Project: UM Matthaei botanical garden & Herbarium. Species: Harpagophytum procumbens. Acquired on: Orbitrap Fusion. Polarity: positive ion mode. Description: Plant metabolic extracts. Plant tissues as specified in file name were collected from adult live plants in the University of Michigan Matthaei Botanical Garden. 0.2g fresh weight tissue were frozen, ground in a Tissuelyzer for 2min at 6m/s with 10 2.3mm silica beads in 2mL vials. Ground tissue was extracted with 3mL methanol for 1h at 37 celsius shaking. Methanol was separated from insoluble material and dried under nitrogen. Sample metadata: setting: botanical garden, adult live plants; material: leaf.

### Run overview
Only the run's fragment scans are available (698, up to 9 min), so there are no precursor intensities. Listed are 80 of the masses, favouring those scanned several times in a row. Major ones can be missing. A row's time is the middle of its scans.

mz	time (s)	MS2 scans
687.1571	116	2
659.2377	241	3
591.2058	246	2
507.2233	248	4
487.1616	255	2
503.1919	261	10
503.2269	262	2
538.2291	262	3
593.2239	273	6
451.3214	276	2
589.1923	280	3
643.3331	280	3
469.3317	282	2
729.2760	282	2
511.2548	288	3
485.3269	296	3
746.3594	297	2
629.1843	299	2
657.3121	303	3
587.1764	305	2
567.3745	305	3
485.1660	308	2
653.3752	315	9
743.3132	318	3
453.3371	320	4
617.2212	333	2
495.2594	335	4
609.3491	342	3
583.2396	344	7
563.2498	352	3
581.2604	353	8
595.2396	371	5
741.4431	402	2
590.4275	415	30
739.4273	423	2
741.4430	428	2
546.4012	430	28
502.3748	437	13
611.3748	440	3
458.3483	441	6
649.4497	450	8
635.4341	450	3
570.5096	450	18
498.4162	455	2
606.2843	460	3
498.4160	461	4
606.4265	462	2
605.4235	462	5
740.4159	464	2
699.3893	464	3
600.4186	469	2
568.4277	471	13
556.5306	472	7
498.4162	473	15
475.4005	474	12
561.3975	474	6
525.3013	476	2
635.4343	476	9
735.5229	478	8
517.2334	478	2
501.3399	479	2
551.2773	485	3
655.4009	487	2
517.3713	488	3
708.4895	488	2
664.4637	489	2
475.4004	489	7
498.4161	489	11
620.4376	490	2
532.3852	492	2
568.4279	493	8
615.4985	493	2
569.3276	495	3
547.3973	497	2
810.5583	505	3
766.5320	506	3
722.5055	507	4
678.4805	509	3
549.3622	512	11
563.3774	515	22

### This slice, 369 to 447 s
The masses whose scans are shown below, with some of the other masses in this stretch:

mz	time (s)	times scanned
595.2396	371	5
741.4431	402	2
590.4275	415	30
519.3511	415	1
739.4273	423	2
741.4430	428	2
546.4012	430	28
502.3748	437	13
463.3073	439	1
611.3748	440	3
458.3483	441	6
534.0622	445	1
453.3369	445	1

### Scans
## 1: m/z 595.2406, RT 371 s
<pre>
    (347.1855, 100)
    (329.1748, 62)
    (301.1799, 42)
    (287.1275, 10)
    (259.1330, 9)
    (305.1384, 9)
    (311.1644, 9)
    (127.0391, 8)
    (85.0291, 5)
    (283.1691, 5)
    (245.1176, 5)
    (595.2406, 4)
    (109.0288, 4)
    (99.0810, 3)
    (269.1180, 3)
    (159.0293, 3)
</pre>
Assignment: C29H39O13+; most likely C29H38O13 as [M+H]+. No structure assigned. Estimated probability 0.85.
Peaks:
595.2406 C29H39O13+ (precursor)
347.1855 C20H27O5+
329.1748 C20H25O4+
311.1644 C20H23O3+
305.1384 C17H21O5+
301.1799 C19H25O3+
287.1275 C17H19O4+
283.1691 C19H23O2+
259.1330 C16H19O3+
245.1176 C15H17O3+
127.0391 C6H7O3+
85.0291 C4H5O2+

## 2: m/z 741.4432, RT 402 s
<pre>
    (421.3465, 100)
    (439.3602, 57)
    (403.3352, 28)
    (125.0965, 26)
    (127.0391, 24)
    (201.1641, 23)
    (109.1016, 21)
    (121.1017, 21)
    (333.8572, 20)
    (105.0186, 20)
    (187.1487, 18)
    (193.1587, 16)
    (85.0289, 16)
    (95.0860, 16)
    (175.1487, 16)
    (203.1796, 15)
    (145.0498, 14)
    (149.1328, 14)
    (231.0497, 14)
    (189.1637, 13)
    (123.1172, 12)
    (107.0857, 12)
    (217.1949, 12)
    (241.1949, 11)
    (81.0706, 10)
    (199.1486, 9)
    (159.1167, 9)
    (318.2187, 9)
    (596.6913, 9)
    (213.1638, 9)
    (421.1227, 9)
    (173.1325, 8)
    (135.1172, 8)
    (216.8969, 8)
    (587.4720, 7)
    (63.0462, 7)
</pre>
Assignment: C39H65O13+; most likely C39H64O13 as [M+H]+. No structure assigned. Estimated probability 0.93.
Peaks:
421.3465 C30H45O+
403.3352 C30H43+
241.1949 C18H25+
231.0497 C9H11O7+
217.1949 C16H25+
213.1638 C16H21+
203.1796 C15H23+
201.1641 C15H21+
199.1486 C15H19+
193.1587 C13H21O+
189.1637 C14H21+
187.1487 C14H19+
175.1487 C13H19+
173.1325 C13H17+
159.1167 C12H15+
149.1328 C11H17+
145.0498 C6H9O4+
135.1172 C10H15+
127.0391 C6H7O3+
125.0965 C8H13O+
123.1172 C9H15+
121.1017 C9H13+
109.1016 C8H13+
107.0857 C8H11+
105.0186 C3H5O4+
95.0860 C7H11+
85.0289 C4H5O2+
81.0706 C6H9+

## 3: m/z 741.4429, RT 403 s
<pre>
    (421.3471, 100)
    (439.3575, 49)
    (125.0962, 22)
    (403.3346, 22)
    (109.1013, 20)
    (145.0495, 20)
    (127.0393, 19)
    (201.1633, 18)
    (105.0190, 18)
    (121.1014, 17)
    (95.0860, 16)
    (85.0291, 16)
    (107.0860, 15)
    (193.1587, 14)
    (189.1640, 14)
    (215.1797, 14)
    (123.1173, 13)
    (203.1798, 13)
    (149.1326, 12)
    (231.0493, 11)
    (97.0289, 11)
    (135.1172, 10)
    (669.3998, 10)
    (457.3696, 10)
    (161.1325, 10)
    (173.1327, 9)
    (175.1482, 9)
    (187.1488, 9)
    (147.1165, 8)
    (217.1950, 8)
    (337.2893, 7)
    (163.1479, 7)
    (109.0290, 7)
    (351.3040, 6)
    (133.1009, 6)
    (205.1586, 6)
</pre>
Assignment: C39H65O13+; most likely C39H64O13 as [M+H]+. No structure assigned. Estimated probability 0.92.
Peaks:
669.3998 C39H57O9+
457.3696 C30H49O3+
439.3575 C30H47O2+
421.3471 C30H45O+
403.3346 C30H43+
351.3040 C26H39+
337.2893 C25H37+
231.0493 C9H11O7+
217.1950 C16H25+
215.1797 C16H23+
205.1586 C14H21O+
203.1798 C15H23+
201.1633 C15H21+
193.1587 C13H21O+
189.1640 C14H21+
187.1488 C14H19+
175.1482 C13H19+
173.1327 C13H17+
163.1479 C12H19+
161.1325 C12H17+
149.1326 C11H17+
147.1165 C11H15+
145.0495 C6H9O4+
135.1172 C10H15+
133.1009 C10H13+
127.0393 C6H7O3+
125.0962 C8H13O+
123.1173 C9H15+
121.1014 C9H13+
109.1013 C8H13+
109.0290 C6H5O2+
107.0860 C8H11+
105.0190 C3H5O4+
97.0289 C5H5O2+
95.0860 C7H11+
85.0291 C4H5O2+

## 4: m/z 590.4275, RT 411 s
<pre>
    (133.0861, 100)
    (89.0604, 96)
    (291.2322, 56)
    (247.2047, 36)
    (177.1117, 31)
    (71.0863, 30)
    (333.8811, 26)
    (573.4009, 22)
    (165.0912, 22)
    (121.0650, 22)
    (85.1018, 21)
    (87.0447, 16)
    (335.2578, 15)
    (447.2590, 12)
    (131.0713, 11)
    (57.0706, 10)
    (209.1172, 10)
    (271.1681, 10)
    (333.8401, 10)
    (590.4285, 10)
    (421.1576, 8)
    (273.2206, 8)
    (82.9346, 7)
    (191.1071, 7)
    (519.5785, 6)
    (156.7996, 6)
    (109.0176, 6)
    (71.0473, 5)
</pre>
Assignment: [M+NH4]+ of C31H56O9; a weak lead is CCCCCCCCCc1ccc(OCCOCCOCCOCCOCCOCCOCCOCCO)cc1 or something close to it. Estimated probability 0.52.
Structure candidates for C31H56O9 [M+NH4]+, most likely first:
30% CCCCCCCCCc1ccc(OCCOCCOCCOCCOCCOCCOCCOCCO)cc1
20% CCCCCCC(C)(C)c1ccc(OCCOCCOCCOCCOCCOCCOCCOCCO)cc1
50% other
Peaks:
590.4285 C31H60NO9+ (precursor)
573.4009 C31H57O9+
447.2590 C22H39O9+
291.2322 C19H31O2+
273.2206 C19H29O+
271.1681 C18H23O2+
247.2047 C17H27O+
209.1172 C12H17O3+
191.1071 C12H15O2+
165.0912 C10H13O2+
131.0713 C6H11O3+
121.0650 C8H9O+
87.0447 C4H7O2+
85.1018 C6H13+
71.0863 C5H11+
57.0706 C4H9+

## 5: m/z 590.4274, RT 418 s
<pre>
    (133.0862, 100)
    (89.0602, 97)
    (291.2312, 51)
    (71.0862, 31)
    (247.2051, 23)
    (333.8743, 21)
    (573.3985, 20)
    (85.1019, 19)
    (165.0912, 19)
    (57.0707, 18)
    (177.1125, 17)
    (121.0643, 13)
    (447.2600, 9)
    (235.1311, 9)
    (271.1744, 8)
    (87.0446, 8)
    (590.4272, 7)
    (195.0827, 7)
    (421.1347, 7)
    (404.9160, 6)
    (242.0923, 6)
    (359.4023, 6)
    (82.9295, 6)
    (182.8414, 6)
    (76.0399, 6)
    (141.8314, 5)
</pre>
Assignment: Composition C31H60NO9+; not identified further. Estimated probability 1.00. Likely class: Phenol ethers.
Peaks:
590.4272 C31H60NO9+ (precursor)
573.3985 C31H57O9+
447.2600 C22H39O9+
291.2312 C19H31O2+
247.2051 C17H27O+
165.0912 C10H13O2+
121.0643 C8H9O+
87.0446 C4H7O2+
85.1019 C6H13+
71.0862 C5H11+
57.0707 C4H9+

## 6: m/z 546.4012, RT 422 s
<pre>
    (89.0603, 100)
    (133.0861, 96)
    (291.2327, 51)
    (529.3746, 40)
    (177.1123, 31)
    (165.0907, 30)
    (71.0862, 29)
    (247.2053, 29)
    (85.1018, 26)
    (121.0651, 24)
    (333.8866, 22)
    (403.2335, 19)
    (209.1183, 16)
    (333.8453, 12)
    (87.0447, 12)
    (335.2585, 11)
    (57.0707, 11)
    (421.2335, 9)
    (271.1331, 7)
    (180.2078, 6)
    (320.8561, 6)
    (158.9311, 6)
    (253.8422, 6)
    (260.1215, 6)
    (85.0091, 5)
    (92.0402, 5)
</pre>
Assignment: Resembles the [M+NH4]+ spectrum of Nonoxynol-9 (CCCCCCCCCc1ccc(OCCOCCOCCOCCOCCOCCOCCOCCOCCO)cc1, m/z 634.4525); the precursor differs by -C4H8O2. That gives C29H52O8 ([M+NH4]+). The scaffold is a hypothesis.
Peaks:
529.3746 C29H53O8+
403.2335 C20H35O8+
291.2327 C19H31O2+
247.2053 C17H27O+
209.1183 C12H17O3+
165.0907 C10H13O2+
121.0651 C8H9O+
87.0447 C4H7O2+
85.1018 C6H13+
71.0862 C5H11+
57.0707 C4H9+

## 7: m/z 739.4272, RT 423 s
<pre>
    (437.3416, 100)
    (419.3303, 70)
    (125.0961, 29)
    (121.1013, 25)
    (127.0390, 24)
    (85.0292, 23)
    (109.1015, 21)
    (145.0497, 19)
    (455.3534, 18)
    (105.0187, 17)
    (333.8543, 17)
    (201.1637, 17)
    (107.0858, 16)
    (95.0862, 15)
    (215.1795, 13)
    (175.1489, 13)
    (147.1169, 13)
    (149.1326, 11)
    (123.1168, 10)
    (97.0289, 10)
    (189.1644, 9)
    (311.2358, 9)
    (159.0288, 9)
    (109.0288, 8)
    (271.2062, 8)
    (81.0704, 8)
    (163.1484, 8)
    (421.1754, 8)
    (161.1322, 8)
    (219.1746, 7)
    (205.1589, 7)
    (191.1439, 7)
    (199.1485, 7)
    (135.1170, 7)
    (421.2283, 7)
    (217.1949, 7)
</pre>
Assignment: Composition C39H63O13+; not identified further. Estimated probability 0.92.
Peaks:
455.3534 C30H47O3+
437.3416 C30H45O2+
419.3303 C30H43O+
311.2358 C22H31O+
271.2062 C19H27O+
219.1746 C15H23O+
217.1949 C16H25+
215.1795 C16H23+
205.1589 C14H21O+
201.1637 C15H21+
199.1485 C15H19+
191.1439 C13H19O+
189.1644 C14H21+
175.1489 C13H19+
163.1484 C12H19+
161.1322 C12H17+
159.0288 C6H7O5+
149.1326 C11H17+
147.1169 C11H15+
145.0497 C6H9O4+
135.1170 C10H15+
127.0390 C6H7O3+
125.0961 C8H13O+
123.1168 C9H15+
121.1013 C9H13+
109.1015 C8H13+
109.0288 C6H5O2+
107.0858 C8H11+
105.0187 C3H5O4+
97.0289 C5H5O2+
95.0862 C7H11+
85.0292 C4H5O2+
81.0704 C6H9+

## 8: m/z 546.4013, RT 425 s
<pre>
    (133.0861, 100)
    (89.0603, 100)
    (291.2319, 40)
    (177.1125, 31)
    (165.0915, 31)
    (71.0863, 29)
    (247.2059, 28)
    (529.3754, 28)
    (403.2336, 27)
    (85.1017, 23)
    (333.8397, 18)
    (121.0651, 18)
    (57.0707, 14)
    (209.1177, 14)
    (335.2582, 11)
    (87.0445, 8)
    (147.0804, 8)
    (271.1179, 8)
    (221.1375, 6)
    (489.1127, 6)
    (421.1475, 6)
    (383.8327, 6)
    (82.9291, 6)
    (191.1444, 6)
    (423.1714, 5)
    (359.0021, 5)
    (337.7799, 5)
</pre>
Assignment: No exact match. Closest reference: Nonoxynol-9, CCCCCCCCCc1ccc(OCCOCCOCCOCCOCCOCCOCCOCCOCCO)cc1 ([M+NH4]+ 634.4525), shifted by -88.0524 (-C4H8O2). That gives C29H52O8 ([M+NH4]+). The link is tentative.
Peaks:
529.3754 C29H53O8+
403.2336 C20H35O8+
291.2319 C19H31O2+
247.2059 C17H27O+
209.1177 C12H17O3+
165.0915 C10H13O2+
147.0804 C10H11O+
121.0651 C8H9O+
87.0445 C4H7O2+
85.1017 C6H13+
71.0863 C5H11+
57.0707 C4H9+

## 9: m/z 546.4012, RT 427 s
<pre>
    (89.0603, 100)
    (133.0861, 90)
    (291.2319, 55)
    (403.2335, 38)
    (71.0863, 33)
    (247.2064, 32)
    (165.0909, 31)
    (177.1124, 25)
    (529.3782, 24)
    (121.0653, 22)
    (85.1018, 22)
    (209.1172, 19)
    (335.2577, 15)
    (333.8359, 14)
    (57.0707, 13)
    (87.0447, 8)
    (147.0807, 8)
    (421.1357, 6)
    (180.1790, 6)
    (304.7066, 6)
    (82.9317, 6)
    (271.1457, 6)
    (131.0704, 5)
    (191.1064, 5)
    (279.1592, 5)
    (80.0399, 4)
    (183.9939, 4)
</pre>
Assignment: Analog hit: Nonoxynol-9 | CCCCCCCCCc1ccc(OCCOCCOCCOCCOCCOCCOCCOCCOCCO)cc1 | [M+NH4]+ | delta -88.0524 | -C4H8O2. Formula C29H52O8, [M+NH4]+. The link is tentative.
Peaks:
403.2335 C20H35O8+
291.2319 C19H31O2+
247.2064 C17H27O+
209.1172 C12H17O3+
191.1064 C12H15O2+
165.0909 C10H13O2+
147.0807 C10H11O+
131.0704 C6H11O3+
121.0653 C8H9O+
87.0447 C4H7O2+
85.1018 C6H13+
71.0863 C5H11+
57.0707 C4H9+

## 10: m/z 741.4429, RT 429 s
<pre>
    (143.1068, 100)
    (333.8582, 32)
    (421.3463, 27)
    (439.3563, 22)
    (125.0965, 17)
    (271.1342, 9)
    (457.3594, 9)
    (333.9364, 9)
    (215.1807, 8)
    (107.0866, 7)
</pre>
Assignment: C39H65O13+; most likely C39H64O13 as [M+H]+. No structure assigned. Estimated probability 0.72.
Peaks:
439.3563 C30H47O2+
421.3463 C30H45O+
271.1342 C17H19O3+
215.1807 C16H23+
143.1068 C8H15O2+
125.0965 C8H13O+
107.0866 C8H11+

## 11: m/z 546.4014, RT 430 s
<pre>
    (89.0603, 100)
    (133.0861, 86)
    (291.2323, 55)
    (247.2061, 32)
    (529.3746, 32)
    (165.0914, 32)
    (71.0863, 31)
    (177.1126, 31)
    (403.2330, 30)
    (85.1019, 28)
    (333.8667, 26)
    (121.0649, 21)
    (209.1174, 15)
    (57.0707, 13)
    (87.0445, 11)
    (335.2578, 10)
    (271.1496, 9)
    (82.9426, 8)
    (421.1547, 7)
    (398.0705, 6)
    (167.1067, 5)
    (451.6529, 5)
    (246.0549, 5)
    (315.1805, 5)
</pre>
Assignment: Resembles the [M+NH4]+ spectrum of Nonoxynol-9 (CCCCCCCCCc1ccc(OCCOCCOCCOCCOCCOCCOCCOCCOCCO)cc1, m/z 634.4525); the precursor differs by -C4H8O2. Ion C29H56NO8+, neutral C29H52O8. The formula is firmer than the structure.
Peaks:
529.3746 C29H53O8+
403.2330 C20H35O8+
291.2323 C19H31O2+
247.2061 C17H27O+
209.1174 C12H17O3+
165.0914 C10H13O2+
121.0649 C8H9O+
87.0445 C4H7O2+
85.1019 C6H13+
71.0863 C5H11+
57.0707 C4H9+

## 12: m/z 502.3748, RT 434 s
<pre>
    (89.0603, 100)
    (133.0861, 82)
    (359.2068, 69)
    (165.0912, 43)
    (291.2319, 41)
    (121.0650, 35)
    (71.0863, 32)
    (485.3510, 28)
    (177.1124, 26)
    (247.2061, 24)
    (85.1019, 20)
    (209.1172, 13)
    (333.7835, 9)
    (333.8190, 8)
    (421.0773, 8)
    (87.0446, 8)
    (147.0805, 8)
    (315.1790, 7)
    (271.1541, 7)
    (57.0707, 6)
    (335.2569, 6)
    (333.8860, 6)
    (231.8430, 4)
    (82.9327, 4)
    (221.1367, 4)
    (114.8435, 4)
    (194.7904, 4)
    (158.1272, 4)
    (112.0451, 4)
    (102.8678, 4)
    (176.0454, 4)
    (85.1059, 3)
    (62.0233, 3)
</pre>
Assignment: C27H52NO7+; most likely C27H48O7 as [M+NH4]+. No structure assigned. Estimated probability 0.97. Likely class: Benzene and substituted derivatives.
Structure candidates for C27H48O7 [M+NH4]+, most likely first:
21% CCCCCCC(C)(C)c1ccc(OCCOCCOCCOCCOCCOCCO)cc1
14% CCCCCCCCCc1ccc(OCCOCCOCCOCCOCCOCCO)cc1
65% other
Peaks:
359.2068 C18H31O7+
315.1790 C16H27O6+
271.1541 C14H23O5+
247.2061 C17H27O+
209.1172 C12H17O3+
165.0912 C10H13O2+
147.0805 C10H11O+
121.0650 C8H9O+
87.0446 C4H7O2+
85.1019 C6H13+
71.0863 C5H11+
57.0707 C4H9+

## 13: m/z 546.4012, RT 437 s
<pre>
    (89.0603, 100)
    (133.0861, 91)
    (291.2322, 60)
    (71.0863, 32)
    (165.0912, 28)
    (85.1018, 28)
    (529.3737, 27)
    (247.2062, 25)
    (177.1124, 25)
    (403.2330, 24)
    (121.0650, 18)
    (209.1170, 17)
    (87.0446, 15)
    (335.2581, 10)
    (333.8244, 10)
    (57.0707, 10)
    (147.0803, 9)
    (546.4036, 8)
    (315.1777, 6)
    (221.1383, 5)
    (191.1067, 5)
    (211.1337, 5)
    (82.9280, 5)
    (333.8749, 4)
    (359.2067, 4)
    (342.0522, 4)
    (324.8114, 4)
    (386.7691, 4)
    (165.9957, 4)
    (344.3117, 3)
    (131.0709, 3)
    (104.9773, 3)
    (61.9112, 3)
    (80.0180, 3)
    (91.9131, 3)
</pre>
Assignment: [M+NH4]+ of C29H52O8; a weak lead is CCCCCCCCCc1ccc(OCCOCCOCCOCCOCCOCCOCCO)cc1 or something close to it. Estimated probability 0.52. Likely class: Benzene and substituted derivatives.
Structure candidates for C29H52O8 [M+NH4]+, most likely first:
22% CCCCCCCCCc1ccc(OCCOCCOCCOCCOCCOCCOCCO)cc1
18% CCCCCCC(C)(C)c1ccc(OCCOCCOCCOCCOCCOCCOCCO)cc1
60% other
Peaks:
546.4036 C29H56NO8+ (precursor)
529.3737 C29H53O8+
403.2330 C20H35O8+
359.2067 C18H31O7+
291.2322 C19H31O2+
247.2062 C17H27O+
211.1337 C12H19O3+
209.1170 C12H17O3+
191.1067 C12H15O2+
165.0912 C10H13O2+
147.0803 C10H11O+
121.0650 C8H9O+
87.0446 C4H7O2+
85.1018 C6H13+
71.0863 C5H11+
57.0707 C4H9+

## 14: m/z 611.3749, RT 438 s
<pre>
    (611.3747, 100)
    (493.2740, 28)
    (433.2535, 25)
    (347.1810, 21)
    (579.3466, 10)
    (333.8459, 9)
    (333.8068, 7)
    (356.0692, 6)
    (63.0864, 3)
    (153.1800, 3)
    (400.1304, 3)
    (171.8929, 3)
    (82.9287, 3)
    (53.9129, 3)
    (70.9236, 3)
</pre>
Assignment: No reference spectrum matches. Formula candidates: C40H51O5+, score 0.10.

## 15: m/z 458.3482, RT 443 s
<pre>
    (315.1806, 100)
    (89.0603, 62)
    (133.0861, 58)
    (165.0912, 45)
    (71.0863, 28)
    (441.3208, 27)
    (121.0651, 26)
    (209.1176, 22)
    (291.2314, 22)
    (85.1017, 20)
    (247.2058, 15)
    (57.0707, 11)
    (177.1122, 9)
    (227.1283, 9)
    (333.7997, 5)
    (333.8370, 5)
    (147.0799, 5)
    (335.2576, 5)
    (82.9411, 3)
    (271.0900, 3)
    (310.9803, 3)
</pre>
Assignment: C25H48NO6+; most likely C25H44O6 as [M+NH4]+. No structure assigned. Estimated probability 0.98.
Structure candidates for C25H44O6 [M+NH4]+, most likely first:
28% CCCCCCC(C)(C)c1ccc(OCCOCCOCCOCCOCCO)cc1
14% CCCCCCCCCc1ccc(OCCOCCOCCOCCOCCO)cc1
58% other
Peaks:
441.3208 C25H45O6+
315.1806 C16H27O6+
247.2058 C17H27O+
227.1283 C12H19O4+
209.1176 C12H17O3+
165.0912 C10H13O2+
147.0799 C10H11O+
121.0651 C8H9O+
85.1017 C6H13+
71.0863 C5H11+
57.0707 C4H9+

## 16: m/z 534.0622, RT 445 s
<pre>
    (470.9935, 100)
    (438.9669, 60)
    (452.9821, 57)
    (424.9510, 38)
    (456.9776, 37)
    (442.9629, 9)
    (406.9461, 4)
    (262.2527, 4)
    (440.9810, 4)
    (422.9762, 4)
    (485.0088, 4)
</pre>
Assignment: Likely inorganic or metal-containing ion. Estimated probability 0.80.

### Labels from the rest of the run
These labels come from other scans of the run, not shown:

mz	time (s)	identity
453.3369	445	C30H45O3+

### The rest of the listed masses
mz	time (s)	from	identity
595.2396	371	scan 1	probably C29H38O13 [M+H]+
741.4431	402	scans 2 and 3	probably C39H64O13 [M+H]+
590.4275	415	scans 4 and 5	tentatively CCCCCCCCCc1ccc(OCCOCCOCCOCCOCCOCCOCCOCCO)cc1 or an isomer, C31H56O9 [M+NH4]+, usually a lab contaminant
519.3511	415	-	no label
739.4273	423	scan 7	C39H63O13+
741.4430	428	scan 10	probably C39H64O13 [M+H]+
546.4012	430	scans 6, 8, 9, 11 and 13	tentatively CCCCCCCCCc1ccc(OCCOCCOCCOCCOCCOCCOCCO)cc1 or an isomer, C29H52O8 [M+NH4]+, usually a lab contaminant
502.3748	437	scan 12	probably C27H48O7 [M+NH4]+
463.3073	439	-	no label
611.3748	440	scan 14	no label
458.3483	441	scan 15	probably C25H44O6 [M+NH4]+
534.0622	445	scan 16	probably an inorganic or metal-containing ion